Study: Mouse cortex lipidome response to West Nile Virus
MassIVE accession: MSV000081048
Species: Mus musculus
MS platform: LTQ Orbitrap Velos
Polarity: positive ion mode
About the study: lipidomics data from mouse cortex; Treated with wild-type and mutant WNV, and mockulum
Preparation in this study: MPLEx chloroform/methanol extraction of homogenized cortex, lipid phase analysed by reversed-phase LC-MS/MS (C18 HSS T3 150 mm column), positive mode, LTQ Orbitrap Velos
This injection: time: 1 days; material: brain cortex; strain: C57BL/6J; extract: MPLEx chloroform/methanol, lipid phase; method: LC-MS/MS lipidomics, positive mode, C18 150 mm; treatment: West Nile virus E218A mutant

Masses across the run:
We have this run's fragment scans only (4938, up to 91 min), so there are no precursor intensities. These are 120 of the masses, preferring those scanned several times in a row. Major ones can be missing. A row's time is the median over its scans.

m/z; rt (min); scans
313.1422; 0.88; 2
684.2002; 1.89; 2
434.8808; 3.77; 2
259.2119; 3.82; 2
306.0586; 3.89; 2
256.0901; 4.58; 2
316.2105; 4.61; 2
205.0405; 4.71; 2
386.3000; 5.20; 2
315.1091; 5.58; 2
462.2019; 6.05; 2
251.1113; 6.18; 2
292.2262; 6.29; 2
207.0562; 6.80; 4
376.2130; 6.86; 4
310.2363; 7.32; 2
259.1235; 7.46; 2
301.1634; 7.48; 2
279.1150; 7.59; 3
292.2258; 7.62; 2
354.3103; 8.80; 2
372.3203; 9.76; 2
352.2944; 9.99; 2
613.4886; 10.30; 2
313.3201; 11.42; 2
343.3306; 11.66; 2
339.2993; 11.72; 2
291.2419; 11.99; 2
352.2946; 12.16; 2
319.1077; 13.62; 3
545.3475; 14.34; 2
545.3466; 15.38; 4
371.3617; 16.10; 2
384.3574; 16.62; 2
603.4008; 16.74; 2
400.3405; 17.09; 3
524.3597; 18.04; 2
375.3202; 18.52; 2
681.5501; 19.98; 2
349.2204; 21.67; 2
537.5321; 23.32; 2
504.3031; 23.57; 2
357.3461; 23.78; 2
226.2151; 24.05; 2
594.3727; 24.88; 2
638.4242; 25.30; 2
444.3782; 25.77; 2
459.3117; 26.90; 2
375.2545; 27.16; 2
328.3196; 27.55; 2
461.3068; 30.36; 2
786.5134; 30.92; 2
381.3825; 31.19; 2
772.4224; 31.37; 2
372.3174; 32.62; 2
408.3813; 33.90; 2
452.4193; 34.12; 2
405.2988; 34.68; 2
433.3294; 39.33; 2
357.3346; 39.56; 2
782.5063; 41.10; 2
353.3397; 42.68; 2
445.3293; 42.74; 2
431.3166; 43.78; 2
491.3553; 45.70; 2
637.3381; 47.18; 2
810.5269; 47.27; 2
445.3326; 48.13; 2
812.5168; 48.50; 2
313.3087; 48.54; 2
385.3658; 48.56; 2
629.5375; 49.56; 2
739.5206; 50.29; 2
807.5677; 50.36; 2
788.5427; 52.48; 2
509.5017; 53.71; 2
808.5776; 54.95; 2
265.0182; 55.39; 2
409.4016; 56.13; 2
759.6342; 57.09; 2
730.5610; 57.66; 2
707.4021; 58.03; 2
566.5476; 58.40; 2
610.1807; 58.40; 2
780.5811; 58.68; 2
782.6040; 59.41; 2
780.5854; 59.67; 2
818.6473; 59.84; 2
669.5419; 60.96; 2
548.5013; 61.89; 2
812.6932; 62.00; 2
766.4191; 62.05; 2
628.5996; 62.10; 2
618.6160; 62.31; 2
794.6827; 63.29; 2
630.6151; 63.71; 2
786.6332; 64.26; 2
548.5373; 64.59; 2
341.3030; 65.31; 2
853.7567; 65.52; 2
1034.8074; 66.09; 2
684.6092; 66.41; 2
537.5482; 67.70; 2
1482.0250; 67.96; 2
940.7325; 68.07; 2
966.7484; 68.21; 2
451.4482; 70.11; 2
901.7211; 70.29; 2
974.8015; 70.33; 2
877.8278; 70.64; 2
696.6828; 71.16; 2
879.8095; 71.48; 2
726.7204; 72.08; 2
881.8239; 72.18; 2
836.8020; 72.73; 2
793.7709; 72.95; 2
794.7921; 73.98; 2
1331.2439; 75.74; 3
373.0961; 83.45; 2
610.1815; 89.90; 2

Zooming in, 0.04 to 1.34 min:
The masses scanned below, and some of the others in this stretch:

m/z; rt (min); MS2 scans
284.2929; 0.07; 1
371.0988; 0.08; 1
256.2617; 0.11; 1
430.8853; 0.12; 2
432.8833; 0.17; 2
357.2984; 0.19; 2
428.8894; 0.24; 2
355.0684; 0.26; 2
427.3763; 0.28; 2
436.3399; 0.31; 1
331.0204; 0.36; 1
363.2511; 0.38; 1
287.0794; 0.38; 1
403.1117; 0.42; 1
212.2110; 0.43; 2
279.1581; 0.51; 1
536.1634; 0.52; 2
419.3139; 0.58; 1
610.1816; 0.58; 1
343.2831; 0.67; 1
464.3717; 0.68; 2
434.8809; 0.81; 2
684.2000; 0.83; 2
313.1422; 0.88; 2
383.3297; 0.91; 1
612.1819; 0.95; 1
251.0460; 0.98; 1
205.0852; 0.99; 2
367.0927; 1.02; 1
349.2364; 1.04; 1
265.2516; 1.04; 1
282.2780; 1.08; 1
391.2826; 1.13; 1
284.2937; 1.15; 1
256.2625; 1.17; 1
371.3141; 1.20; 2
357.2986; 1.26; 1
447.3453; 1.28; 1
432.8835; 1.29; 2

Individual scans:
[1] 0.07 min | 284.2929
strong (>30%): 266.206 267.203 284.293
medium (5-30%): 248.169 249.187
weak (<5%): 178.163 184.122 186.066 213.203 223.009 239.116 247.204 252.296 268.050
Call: Tentative composition C18H38NO+. This scan alone may not settle the call.

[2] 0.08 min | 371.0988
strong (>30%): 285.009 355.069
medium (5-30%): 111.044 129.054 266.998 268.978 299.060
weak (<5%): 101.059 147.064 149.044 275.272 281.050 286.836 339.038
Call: Fragments with one fitting formula: 129.054 C6H9O3+, 111.044 C6H7O2+. Formula: undetermined. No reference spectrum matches.

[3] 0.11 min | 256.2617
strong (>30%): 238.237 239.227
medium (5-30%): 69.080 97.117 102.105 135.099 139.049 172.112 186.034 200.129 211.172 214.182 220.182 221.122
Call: Tentative composition C16H34NO+. This scan alone may not settle the call. Some main peaks are unassigned, so the spectrum may be mixed.

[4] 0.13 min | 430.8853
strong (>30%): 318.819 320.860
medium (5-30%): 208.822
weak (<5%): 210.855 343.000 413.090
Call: Likely inorganic or metal-containing ion. Estimated probability 0.65.

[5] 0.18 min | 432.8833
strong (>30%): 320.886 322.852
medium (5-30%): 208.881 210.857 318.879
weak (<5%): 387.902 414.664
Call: Likely inorganic or metal-containing ion. This scan alone may not settle the call. Estimated probability 0.78.

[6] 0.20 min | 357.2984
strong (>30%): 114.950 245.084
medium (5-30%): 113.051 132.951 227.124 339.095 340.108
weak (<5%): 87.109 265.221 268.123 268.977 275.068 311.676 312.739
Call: Tentative composition C21H41O4+. This scan alone may not settle the call. Some main peaks are unassigned, so the spectrum may be mixed.

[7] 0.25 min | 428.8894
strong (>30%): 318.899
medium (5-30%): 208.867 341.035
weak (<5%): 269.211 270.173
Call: Likely inorganic or metal-containing ion. This scan alone may not settle the call. Estimated probability 0.78.

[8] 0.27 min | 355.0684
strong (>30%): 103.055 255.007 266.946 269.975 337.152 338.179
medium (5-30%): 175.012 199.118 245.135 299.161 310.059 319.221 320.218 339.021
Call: Likely siloxane background ion. This scan alone may not settle the call. Estimated probability 0.93.

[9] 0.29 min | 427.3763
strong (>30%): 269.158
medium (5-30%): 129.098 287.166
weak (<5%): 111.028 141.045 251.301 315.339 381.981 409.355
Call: The ion is C26H51O4+. This scan alone may not settle the call. Some main peaks are unassigned, so the spectrum may be mixed.

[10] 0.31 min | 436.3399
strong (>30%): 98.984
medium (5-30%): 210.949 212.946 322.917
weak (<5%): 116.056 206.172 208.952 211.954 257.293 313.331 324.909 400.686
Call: Tentative composition C26H46NO4+. This scan alone may not settle the call. Some main peaks are unassigned, so the spectrum may be mixed.

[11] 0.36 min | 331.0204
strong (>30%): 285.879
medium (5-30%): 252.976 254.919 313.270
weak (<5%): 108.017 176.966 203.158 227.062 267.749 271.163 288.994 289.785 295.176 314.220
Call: Likely inorganic or metal-containing ion. This scan alone may not settle the call. Estimated probability 0.78.

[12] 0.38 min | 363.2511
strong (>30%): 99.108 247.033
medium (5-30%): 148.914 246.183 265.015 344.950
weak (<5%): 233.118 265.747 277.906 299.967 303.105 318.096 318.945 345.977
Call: Tentative composition C22H35O4+. This scan alone may not settle the call. Some main peaks are unassigned, so the spectrum may be mixed.

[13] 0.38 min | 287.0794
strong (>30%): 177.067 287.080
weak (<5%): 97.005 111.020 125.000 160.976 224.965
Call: Tentative composition C9H21O6P2+. Estimated probability 0.67.
Ranked candidates for C9H20O6P2 [M+H]+:
- 0.29 CCC1(COP(C)(=O)OC)COP(C)(=O)OC1
- 0.71 not listed
Peak formulas, by exact mass:
- 287.080: C9H21O6P2+ (precursor)
- 177.067: C7H14O3P+

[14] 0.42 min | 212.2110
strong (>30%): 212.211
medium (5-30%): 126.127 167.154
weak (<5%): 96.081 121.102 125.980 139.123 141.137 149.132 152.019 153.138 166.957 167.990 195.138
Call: Tentative composition C12H26N3+. This scan alone may not settle the call. Estimated probability 0.69.
Peak formulas, by exact mass:
- 212.211: C12H26N3+ (precursor)
- 167.154: C10H19N2+
- 153.138: C9H17N2+
- 139.123: C8H15N2+
- 126.127: C8H16N+
- 96.081: C6H10N+

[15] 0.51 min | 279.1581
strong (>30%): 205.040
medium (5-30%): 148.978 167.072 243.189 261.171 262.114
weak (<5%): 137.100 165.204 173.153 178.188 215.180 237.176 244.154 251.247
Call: The ion is C16H23O4+. This scan alone may not settle the call. Some main peaks are unassigned, so the spectrum may be mixed.

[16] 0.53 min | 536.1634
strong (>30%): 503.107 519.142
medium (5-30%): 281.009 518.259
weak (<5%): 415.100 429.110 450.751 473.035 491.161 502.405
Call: Likely siloxane background ion. This scan alone may not settle the call. Estimated probability 0.93.

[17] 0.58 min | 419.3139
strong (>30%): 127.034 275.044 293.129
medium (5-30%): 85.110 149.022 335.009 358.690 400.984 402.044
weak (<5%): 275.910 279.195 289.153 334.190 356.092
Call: Tentative composition C26H43O4+. This scan alone may not settle the call. Some main peaks are unassigned, so the spectrum may be mixed.

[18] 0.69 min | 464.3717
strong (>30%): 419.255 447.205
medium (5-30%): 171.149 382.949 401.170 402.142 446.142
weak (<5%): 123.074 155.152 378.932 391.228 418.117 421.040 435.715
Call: Tentative composition C28H50NO4+. This scan alone may not settle the call. Some main peaks are unassigned, so the spectrum may be mixed.

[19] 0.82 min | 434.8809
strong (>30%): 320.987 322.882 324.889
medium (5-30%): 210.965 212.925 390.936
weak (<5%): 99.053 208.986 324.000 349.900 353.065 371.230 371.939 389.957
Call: Likely inorganic or metal-containing ion. Estimated probability 0.65.

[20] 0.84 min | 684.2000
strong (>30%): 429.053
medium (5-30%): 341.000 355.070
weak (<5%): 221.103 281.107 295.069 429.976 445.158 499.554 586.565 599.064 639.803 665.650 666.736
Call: Likely siloxane background ion. This scan alone may not settle the call. Estimated probability 0.93.

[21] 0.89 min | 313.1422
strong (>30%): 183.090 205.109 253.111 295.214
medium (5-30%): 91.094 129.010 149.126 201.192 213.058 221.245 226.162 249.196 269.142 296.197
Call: Tentative composition C19H21O4+. This scan alone may not settle the call.

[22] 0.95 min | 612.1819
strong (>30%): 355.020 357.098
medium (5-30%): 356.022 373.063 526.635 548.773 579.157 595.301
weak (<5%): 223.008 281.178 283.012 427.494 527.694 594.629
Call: Likely siloxane background ion. This scan alone may not settle the call. Estimated probability 0.93.

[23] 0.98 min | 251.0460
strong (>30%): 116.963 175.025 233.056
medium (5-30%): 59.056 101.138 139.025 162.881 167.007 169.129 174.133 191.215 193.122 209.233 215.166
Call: Likely inorganic or metal-containing ion. This scan alone may not settle the call. Estimated probability 0.78.

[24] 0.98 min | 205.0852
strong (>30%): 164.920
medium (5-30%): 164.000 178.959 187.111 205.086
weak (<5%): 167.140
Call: Likely inorganic or metal-containing ion. This scan alone may not settle the call. Estimated probability 0.78.

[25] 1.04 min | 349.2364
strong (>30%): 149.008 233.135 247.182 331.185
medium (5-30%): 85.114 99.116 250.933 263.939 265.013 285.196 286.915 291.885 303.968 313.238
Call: Tentative composition C21H33O4+. This scan alone may not settle the call. Some main peaks are unassigned, so the spectrum may be mixed.

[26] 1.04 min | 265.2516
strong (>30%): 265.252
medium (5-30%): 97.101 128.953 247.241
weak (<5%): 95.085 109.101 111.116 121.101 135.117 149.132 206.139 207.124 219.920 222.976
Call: C18H33O+; most likely C18H34O2 as [M+H-H2O]+. No structure assigned. Estimated probability 0.88.
Peak formulas, by exact mass:
- 265.252: C18H33O+ (precursor)
- 247.241: C18H31+
- 149.132: C11H17+
- 135.117: C10H15+
- 121.101: C9H13+
- 111.116: C8H15+
- 109.101: C8H13+
- 97.101: C7H13+
- 95.085: C7H11+

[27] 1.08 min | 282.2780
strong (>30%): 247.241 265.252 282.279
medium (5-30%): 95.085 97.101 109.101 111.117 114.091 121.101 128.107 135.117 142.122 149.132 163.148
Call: Tentatively the lipid FA 18:1 amide (C18H35NO, [M+H]+). Estimated probability 0.50.
Peak formulas, by exact mass:
- 282.279: C18H36NO+ (precursor)
- 265.252: C18H33O+
- 247.241: C18H31+
- 149.132: C11H17+
- 142.122: C8H16NO+
- 135.117: C10H15+
- 128.107: C7H14NO+
- 121.101: C9H13+
- 114.091: C6H12NO+
- 111.117: C8H15+
- 109.101: C8H13+
- 97.101: C7H13+
- 95.085: C7H11+

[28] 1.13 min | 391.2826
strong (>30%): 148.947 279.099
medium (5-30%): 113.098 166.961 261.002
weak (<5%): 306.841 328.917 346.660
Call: Tentative composition C24H39O4+. This scan alone may not settle the call. Some main peaks are unassigned, so the spectrum may be mixed.

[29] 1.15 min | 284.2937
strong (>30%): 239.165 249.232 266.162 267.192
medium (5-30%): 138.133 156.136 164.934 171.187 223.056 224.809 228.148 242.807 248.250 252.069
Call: Tentative composition C18H38NO+.

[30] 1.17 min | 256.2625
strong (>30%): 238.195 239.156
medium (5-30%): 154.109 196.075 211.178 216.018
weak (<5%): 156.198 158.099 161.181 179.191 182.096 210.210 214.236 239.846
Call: Tentative composition C16H34NO+. Some main peaks are unassigned, so the spectrum may be mixed.

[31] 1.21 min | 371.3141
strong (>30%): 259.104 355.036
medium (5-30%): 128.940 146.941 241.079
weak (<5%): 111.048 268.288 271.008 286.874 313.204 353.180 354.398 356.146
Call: The ion is C22H43O4+. This scan alone may not settle the call. Some main peaks are unassigned, so the spectrum may be mixed.

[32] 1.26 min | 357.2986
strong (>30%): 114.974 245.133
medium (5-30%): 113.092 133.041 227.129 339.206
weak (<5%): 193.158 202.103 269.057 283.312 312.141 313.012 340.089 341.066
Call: The ion is C21H41O4+. This scan alone may not settle the call. Some main peaks are unassigned, so the spectrum may be mixed.

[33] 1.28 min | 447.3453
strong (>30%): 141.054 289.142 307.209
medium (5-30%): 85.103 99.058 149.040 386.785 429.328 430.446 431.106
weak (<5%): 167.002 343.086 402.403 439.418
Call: Tentative composition C28H47O4+. This scan alone may not settle the call. Some main peaks are unassigned, so the spectrum may be mixed.

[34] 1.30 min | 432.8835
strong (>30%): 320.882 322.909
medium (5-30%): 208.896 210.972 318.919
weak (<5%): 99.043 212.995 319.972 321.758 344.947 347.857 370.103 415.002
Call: Likely inorganic or metal-containing ion. This scan alone may not settle the call. Estimated probability 0.78.

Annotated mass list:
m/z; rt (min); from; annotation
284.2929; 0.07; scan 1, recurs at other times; tentatively C18H38NO+ (perhaps background, or a peak's tail)
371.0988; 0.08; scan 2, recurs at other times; unlabelled (perhaps background, or a peak's tail)
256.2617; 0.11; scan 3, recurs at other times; tentatively C16H34NO+ (the spectrum may be mixed) (perhaps background, or a peak's tail)
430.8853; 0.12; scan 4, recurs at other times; probably an inorganic or metal-containing ion (perhaps background, or a peak's tail)
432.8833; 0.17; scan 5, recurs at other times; probably an inorganic or metal-containing ion (perhaps background, or a peak's tail)
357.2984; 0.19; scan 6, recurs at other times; tentatively C21H41O4+ (the spectrum may be mixed) (perhaps background, or a peak's tail)
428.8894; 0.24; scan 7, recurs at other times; probably an inorganic or metal-containing ion (perhaps background, or a peak's tail)
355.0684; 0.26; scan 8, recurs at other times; probably a siloxane background ion (perhaps background, or a peak's tail)
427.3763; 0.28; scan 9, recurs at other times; probably C26H51O4+ (the spectrum may be mixed) (perhaps background, or a peak's tail)
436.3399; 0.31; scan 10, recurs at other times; tentatively C26H46NO4+ (the spectrum may be mixed) (perhaps background, or a peak's tail)
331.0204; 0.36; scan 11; probably an inorganic or metal-containing ion
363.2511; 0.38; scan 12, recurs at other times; tentatively C22H35O4+ (the spectrum may be mixed) (perhaps background, or a peak's tail)
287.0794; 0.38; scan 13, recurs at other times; tentatively C9H21O6P2+ (perhaps background, or a peak's tail)
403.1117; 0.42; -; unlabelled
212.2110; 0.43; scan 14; tentatively C12H26N3+
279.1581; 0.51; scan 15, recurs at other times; probably C16H23O4+ (the spectrum may be mixed) (perhaps background, or a peak's tail)
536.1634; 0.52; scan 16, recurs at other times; probably a siloxane background ion (perhaps background, or a peak's tail)
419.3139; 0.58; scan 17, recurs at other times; tentatively C26H43O4+ (the spectrum may be mixed) (perhaps background, or a peak's tail)
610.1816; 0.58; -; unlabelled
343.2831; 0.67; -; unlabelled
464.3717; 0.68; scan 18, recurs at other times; tentatively C28H50NO4+ (the spectrum may be mixed) (perhaps background, or a peak's tail)
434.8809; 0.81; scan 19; probably an inorganic or metal-containing ion
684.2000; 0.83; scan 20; probably a siloxane background ion
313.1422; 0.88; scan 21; tentatively C19H21O4+
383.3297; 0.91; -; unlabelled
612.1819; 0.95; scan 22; probably a siloxane background ion
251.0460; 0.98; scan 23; probably an inorganic or metal-containing ion
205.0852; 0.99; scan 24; probably an inorganic or metal-containing ion
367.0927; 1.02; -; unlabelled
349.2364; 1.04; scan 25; tentatively C21H33O4+ (the spectrum may be mixed)
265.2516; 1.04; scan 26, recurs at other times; probably C18H34O2 [M+H-H2O]+ (perhaps background, or a peak's tail)
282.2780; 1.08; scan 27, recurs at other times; tentatively FA 18:1 amide, C18H35NO [M+H]+, usually a lab contaminant (perhaps background, or a peak's tail)
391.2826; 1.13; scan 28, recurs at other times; tentatively C24H39O4+ (the spectrum may be mixed) (perhaps background, or a peak's tail)
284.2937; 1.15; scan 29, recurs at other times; tentatively C18H38NO+ (perhaps background, or a peak's tail)
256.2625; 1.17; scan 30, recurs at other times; tentatively C16H34NO+ (the spectrum may be mixed) (perhaps background, or a peak's tail)
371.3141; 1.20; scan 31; probably C22H43O4+ (the spectrum may be mixed)
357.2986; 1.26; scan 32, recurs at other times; probably C21H41O4+ (the spectrum may be mixed) (perhaps background, or a peak's tail)
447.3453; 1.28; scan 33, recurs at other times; tentatively C28H47O4+ (the spectrum may be mixed) (perhaps background, or a peak's tail)
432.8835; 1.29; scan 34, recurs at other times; probably an inorganic or metal-containing ion (perhaps background, or a peak's tail)